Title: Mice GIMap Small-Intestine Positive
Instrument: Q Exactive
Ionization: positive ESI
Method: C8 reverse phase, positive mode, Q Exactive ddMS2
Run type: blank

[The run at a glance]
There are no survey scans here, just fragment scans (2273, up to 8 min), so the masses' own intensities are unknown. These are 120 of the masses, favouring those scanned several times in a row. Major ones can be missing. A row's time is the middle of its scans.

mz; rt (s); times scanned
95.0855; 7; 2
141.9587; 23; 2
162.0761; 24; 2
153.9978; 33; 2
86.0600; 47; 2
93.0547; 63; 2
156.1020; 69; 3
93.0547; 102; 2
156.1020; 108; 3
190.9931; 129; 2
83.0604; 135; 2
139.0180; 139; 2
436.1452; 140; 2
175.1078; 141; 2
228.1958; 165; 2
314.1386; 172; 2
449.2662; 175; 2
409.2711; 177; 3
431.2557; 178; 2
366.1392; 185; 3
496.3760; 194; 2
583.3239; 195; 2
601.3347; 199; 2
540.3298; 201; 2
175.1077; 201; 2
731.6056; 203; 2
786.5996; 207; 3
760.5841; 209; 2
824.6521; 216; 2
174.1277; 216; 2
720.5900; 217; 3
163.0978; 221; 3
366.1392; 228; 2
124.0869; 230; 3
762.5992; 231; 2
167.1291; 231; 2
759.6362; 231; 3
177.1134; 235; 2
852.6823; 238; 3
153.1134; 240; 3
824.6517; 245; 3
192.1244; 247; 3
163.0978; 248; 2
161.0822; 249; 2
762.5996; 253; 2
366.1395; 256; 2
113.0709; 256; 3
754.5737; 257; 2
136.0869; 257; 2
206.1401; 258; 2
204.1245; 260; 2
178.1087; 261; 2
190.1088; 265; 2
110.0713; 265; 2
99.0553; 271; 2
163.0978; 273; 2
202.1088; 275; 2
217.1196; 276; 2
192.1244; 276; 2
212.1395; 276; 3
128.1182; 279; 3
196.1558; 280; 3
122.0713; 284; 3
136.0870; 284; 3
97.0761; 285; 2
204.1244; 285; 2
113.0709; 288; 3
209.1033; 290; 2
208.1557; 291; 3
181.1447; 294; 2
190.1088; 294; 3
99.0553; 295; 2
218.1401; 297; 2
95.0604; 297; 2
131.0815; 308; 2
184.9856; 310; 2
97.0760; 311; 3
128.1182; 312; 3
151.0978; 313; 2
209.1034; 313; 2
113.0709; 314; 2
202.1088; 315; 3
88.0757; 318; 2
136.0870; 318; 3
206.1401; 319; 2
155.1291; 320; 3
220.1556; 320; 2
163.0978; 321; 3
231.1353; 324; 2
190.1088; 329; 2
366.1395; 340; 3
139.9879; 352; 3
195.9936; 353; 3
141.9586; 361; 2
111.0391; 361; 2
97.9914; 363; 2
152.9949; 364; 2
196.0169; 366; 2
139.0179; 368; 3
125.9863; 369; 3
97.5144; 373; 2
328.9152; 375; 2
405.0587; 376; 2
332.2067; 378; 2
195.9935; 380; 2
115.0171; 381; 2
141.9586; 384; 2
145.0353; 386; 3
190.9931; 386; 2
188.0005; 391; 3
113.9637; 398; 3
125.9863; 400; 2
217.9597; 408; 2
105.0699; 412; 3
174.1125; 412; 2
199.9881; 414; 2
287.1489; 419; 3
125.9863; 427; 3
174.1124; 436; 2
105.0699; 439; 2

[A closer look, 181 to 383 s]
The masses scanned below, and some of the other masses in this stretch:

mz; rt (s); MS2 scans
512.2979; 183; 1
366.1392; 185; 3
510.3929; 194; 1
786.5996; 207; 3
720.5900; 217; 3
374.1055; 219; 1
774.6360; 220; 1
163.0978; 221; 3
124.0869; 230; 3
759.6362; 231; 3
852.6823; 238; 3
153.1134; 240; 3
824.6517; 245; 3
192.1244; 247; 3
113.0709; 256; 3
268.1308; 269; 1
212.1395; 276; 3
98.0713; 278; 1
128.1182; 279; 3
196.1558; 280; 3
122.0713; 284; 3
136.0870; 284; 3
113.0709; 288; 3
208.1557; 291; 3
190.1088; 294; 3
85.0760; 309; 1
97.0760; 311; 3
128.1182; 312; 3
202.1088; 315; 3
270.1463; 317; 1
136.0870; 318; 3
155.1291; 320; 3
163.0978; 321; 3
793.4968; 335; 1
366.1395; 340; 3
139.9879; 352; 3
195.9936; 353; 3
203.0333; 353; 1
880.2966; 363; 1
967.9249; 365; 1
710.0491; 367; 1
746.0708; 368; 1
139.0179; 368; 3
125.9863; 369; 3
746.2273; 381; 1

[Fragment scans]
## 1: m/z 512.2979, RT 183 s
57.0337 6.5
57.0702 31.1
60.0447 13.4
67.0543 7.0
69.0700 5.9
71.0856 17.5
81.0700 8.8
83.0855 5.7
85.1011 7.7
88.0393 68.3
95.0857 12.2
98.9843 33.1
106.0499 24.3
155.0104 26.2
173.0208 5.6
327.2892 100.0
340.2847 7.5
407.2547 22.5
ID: [M+H]+ of LPS 17:0, C23H46NO9P.
Peaks:
- 57.0337 = C3H5O+
- 57.0702 = C4H9+
- 60.0447 = C2H6NO+
- 67.0543 = C5H7+
- 69.0700 = C5H9+
- 71.0856 = C5H11+
- 81.0700 = C6H9+
- 83.0855 = C6H11+
- 85.1011 = C6H13+
- 88.0393 = C3H6NO2+
- 95.0857 = C7H11+
- 98.9843 = H4O4P+
- 106.0499 = C3H8NO3+
- 155.0104 = C3H8O5P+
- 173.0208 = C3H10O6P+
- 327.2892 = C20H39O3+
- 340.2847 = C20H38NO3+
- 407.2547 = C20H40O6P+

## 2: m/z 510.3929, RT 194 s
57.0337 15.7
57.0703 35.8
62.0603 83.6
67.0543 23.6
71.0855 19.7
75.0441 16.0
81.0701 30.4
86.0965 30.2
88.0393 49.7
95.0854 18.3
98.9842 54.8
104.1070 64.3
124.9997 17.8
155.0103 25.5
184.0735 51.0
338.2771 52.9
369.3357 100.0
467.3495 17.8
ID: The ion is C26H57NO6P+. Likely class: Glycerophospholipids.
Peaks:
- 57.0337 = C3H5O+
- 57.0703 = C4H9+
- 62.0603 = C2H8NO+
- 67.0543 = C5H7+
- 71.0855 = C5H11+
- 75.0441 = C3H7O2+
- 81.0701 = C6H9+
- 86.0965 = C5H12N+
- 88.0393 = C3H6NO2+
- 95.0854 = C7H11+
- 98.9842 = H4O4P+
- 104.1070 = C5H14NO+
- 124.9997 = C2H6O4P+
- 155.0103 = C3H8O5P+
- 184.0735 = C5H15NO4P+
- 369.3357 = C23H45O3+
- 467.3495 = C24H52O6P+ (loss of C2H5N)

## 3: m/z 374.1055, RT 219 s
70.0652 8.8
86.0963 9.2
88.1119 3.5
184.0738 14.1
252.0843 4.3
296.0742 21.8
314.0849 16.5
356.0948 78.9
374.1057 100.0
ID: Ion C13H21NNaO10+, likely [M+Na]+ of C13H21NO10; structure open. Likely class: Organooxygen compounds.
Peaks:
- 70.0652 = C4H8N+
- 86.0963 = C5H12N+
- 88.1119 = C5H14N+
- 252.0843 = C10H15NNaO5+
- 296.0742 = C11H15NNaO7+ (loss of C2H6O3)
- 314.0849 = C11H17NNaO8+ (loss of C2H4O2)
- 356.0948 = C13H19NNaO9+ (loss of H2O)
- 374.1057 = C13H21NNaO10+ (precursor)
Ranked candidates for C13H21NO10 [M+Na]+:
- 21% N-Acetyl-9-O-acetylneuraminic acid, CC(=O)NC1C(O)CC(O)(C(=O)O)OC1C(O)C(O)COC(C)=O
- 18% CC(=O)NC1C(OC(C)=O)CC(O)(C(=O)O)OC1C(O)C(O)CO
- 11% 7-O-Acetyl-N-acetylneuraminic acid, CC(=O)NC1C(O)CC(O)(C(=O)O)OC1C(OC(C)=O)C(O)CO
- 4% CC(=O)N(C(C)=O)C1C(O)CC(O)(C(=O)O)OC1C(O)C(O)CO
- 46% none of these

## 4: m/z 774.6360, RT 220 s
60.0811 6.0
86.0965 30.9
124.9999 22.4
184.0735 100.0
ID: [M+H]+ of PC O-36:1, C44H88NO7P (rule-based lipid annotation).
Peaks:
- 60.0811 = C3H10N+
- 86.0965 = C5H12N+
- 124.9999 = C2H6O4P+
- 184.0735 = C5H15NO4P+

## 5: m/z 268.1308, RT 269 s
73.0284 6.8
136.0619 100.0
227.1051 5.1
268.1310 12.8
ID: By mass alone: 136.0619 C5H6N5+, 73.0284 C3H5O2+. Commonly read as 136.0619 (protonated adenine), though other structures fit. Tentative formulas, best first: C13H14N7+, score 0.42.

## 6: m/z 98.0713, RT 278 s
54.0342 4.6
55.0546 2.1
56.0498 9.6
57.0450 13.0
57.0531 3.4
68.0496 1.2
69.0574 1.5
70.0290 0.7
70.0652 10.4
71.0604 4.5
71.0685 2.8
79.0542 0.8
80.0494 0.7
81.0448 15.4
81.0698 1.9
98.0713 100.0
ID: The ion is C4H8N3+.
Peaks:
- 54.0342 = C3H4N+ (loss of CH4N2)
- 56.0498 = C3H6N+ (loss of CH2N2)
- 57.0450 = C2H5N2+ (loss of C2H3N)
- 71.0604 = C3H7N2+ (loss of HCN)
- 81.0448 = C4H5N2+ (loss of NH3)
- 98.0713 = C4H8N3+ (precursor)

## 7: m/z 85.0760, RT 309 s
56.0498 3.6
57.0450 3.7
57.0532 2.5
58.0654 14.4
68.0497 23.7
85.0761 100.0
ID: The ion is C4H9N2+. May be an in-source fragment.
Peaks:
- 56.0498 = C3H6N+ (loss of CH3N)
- 57.0450 = C2H5N2+ (loss of C2H4)
- 58.0654 = C3H8N+ (loss of HCN)
- 68.0497 = C4H6N+ (loss of NH3)
- 85.0761 = C4H9N2+ (precursor)

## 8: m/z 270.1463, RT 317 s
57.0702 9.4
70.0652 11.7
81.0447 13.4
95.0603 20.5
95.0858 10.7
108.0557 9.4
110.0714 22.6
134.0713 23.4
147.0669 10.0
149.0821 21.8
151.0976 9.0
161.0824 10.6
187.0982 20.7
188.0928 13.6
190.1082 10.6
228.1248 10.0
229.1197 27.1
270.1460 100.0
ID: The ion is C13H16N7+. This ion alone may not settle the call.
Peaks:
- 57.0702 = C4H9+
- 70.0652 = C4H8N+
- 81.0447 = C4H5N2+
- 95.0603 = C5H7N2+
- 95.0858 = C7H11+
- 108.0557 = C5H6N3+
- 110.0714 = C5H8N3+
- 134.0713 = C7H8N3+
- 147.0669 = C7H7N4+
- 149.0821 = C7H9N4+
- 151.0976 = C7H11N4+
- 161.0824 = C8H9N4+
- 187.0982 = C10H11N4+ (loss of C3H5N3)
- 188.0928 = C9H10N5+ (loss of C4H6N2)
- 190.1082 = C9H12N5+ (loss of C4H4N2)
- 228.1248 = C12H14N5+ (loss of CH2N2)
- 229.1197 = C11H13N6+ (loss of C2H3N)
- 270.1460 = C13H16N7+ (precursor)

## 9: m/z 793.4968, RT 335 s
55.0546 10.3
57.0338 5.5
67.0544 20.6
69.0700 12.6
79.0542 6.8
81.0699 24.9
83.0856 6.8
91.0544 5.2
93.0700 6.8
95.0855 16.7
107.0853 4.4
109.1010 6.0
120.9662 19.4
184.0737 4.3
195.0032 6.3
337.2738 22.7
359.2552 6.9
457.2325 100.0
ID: By mass alone: 109.1010 C8H13+, 95.0855 C7H11+, 93.0700 C7H9+, 91.0544 C7H7+, 83.0856 C6H11+, 81.0699 C6H9+, 79.0542 C6H7+, 69.0700 C5H9+, 67.0544 C5H7+, 57.0338 C3H5O+, 55.0546 C4H7+.

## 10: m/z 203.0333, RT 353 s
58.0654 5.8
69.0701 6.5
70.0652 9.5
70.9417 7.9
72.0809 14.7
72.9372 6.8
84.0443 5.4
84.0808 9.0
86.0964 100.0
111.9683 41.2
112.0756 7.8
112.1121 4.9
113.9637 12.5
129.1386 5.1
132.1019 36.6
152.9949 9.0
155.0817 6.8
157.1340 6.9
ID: Likely inorganic or metal-containing ion. This scan alone may not settle the call.

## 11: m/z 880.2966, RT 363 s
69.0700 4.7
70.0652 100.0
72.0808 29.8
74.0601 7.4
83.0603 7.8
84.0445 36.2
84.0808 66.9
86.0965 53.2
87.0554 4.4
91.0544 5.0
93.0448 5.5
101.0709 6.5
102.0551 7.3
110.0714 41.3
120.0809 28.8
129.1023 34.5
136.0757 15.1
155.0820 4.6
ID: By mass alone: 136.0757 C8H10NO+, 129.1023 C6H13N2O+, 120.0809 C8H10N+, 110.0714 C5H8N3+, 102.0551 C4H8NO2+, 101.0709 C4H9N2O+, 93.0448 C5H5N2+, 91.0544 C7H7+, 86.0965 C5H12N+, 84.0808 C5H10N+, 84.0445 C4H6NO+, 83.0603 C4H7N2+, 74.0601 C3H8NO+, 72.0808 C4H10N+, 70.0652 C4H8N+. Commonly read as 136.0757 (tyrosine immonium), 120.0809 (phenylalanine immonium), 110.0714 (histidine immonium), though other structures fit.

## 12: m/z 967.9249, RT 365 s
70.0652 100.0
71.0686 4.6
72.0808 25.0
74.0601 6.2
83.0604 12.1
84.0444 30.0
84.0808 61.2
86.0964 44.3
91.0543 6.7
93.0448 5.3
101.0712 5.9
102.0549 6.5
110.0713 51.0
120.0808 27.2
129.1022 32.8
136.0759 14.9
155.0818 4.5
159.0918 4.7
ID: By mass alone: 136.0759 C8H10NO+, 129.1022 C6H13N2O+, 120.0808 C8H10N+, 110.0713 C5H8N3+, 102.0549 C4H8NO2+, 101.0712 C4H9N2O+, 93.0448 C5H5N2+, 91.0543 C7H7+, 86.0964 C5H12N+, 84.0808 C5H10N+, 84.0444 C4H6NO+, 83.0604 C4H7N2+, 74.0601 C3H8NO+, 72.0808 C4H10N+, 70.0652 C4H8N+. Commonly read as 120.0808 (phenylalanine immonium), 110.0713 (histidine immonium), 86.0964 (leucine or isoleucine immonium), though other structures fit.

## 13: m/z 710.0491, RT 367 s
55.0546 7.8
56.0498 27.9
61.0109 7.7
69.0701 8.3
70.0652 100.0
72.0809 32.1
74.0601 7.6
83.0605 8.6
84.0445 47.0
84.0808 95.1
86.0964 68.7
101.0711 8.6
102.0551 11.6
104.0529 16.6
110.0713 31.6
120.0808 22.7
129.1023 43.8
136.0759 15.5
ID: By mass alone: 136.0759 C8H10NO+, 129.1023 C6H13N2O+, 120.0808 C8H10N+, 110.0713 C5H8N3+, 102.0551 C4H8NO2+, 101.0711 C4H9N2O+, 86.0964 C5H12N+, 84.0808 C5H10N+, 84.0445 C4H6NO+, 83.0605 C4H7N2+, 74.0601 C3H8NO+, 72.0809 C4H10N+, 70.0652 C4H8N+, 69.0701 C5H9+, 56.0498 C3H6N+, 55.0546 C4H7+. Commonly read as 136.0759 (tyrosine immonium), 120.0808 (phenylalanine immonium), 110.0713 (histidine immonium), though other structures fit.

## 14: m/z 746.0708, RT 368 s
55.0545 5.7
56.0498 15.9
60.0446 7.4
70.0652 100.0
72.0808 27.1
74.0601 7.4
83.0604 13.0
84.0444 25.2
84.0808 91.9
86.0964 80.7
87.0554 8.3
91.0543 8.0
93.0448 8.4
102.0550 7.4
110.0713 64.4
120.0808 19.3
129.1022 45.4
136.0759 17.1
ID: By mass alone: 136.0759 C8H10NO+, 129.1022 C6H13N2O+, 120.0808 C8H10N+, 110.0713 C5H8N3+, 102.0550 C4H8NO2+, 93.0448 C5H5N2+, 91.0543 C7H7+, 87.0554 C3H7N2O+, 86.0964 C5H12N+, 84.0808 C5H10N+, 84.0444 C4H6NO+, 83.0604 C4H7N2+, 74.0601 C3H8NO+, 72.0808 C4H10N+, 70.0652 C4H8N+, 60.0446 C2H6NO+, 56.0498 C3H6N+, 55.0545 C4H7+. Commonly read as 136.0759 (tyrosine immonium), 120.0808 (phenylalanine immonium), 110.0713 (histidine immonium), though other structures fit.

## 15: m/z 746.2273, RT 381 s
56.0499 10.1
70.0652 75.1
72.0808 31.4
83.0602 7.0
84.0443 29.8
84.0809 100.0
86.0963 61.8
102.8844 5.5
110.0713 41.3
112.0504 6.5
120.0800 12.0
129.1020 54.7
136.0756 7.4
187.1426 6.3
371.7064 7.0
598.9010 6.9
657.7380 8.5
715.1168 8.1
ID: By mass alone: 136.0756 C8H10NO+, 129.1020 C6H13N2O+, 112.0504 C4H6N3O+, 110.0713 C5H8N3+, 86.0963 C5H12N+, 84.0809 C5H10N+, 84.0443 C4H6NO+, 83.0602 C4H7N2+, 72.0808 C4H10N+, 70.0652 C4H8N+, 56.0499 C3H6N+. Commonly read as 110.0713 (histidine immonium), 86.0963 (leucine or isoleucine immonium), 84.0809 (lysine or pipecolate immonium), though other structures fit.

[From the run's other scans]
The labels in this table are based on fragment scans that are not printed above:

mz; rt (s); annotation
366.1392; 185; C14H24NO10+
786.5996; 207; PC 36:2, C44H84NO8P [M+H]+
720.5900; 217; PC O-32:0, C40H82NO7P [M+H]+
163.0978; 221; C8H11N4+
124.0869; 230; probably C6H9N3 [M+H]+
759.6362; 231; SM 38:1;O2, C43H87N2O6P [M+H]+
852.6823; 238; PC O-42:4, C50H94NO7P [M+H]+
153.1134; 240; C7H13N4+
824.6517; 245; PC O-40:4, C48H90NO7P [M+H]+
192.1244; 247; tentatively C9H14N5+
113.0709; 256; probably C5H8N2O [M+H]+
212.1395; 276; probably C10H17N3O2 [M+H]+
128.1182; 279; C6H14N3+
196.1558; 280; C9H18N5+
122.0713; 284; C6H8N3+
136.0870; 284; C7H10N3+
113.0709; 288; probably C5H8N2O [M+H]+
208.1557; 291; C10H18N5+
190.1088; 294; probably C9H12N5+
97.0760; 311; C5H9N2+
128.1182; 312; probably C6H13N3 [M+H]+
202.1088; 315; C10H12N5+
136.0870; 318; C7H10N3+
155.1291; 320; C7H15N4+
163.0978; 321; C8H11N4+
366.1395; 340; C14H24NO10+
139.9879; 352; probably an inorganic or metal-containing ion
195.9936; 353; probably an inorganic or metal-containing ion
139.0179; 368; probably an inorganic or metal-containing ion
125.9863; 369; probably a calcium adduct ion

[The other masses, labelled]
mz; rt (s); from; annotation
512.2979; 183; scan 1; LPS 17:0, C23H46NO9P [M+H]+
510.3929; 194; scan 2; C26H57NO6P+
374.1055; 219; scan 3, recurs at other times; probably C13H21NO10 [M+Na]+ (perhaps background, or a peak's tail)
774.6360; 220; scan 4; PC O-36:1, C44H88NO7P [M+H]+
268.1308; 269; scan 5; not assigned
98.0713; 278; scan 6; C4H8N3+
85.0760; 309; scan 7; probably C4H9N2+
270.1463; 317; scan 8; probably C13H16N7+
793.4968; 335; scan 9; not assigned
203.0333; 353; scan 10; probably an inorganic or metal-containing ion
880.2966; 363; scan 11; not assigned
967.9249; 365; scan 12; not assigned
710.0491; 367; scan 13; not assigned
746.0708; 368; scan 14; not assigned
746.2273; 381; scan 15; not assigned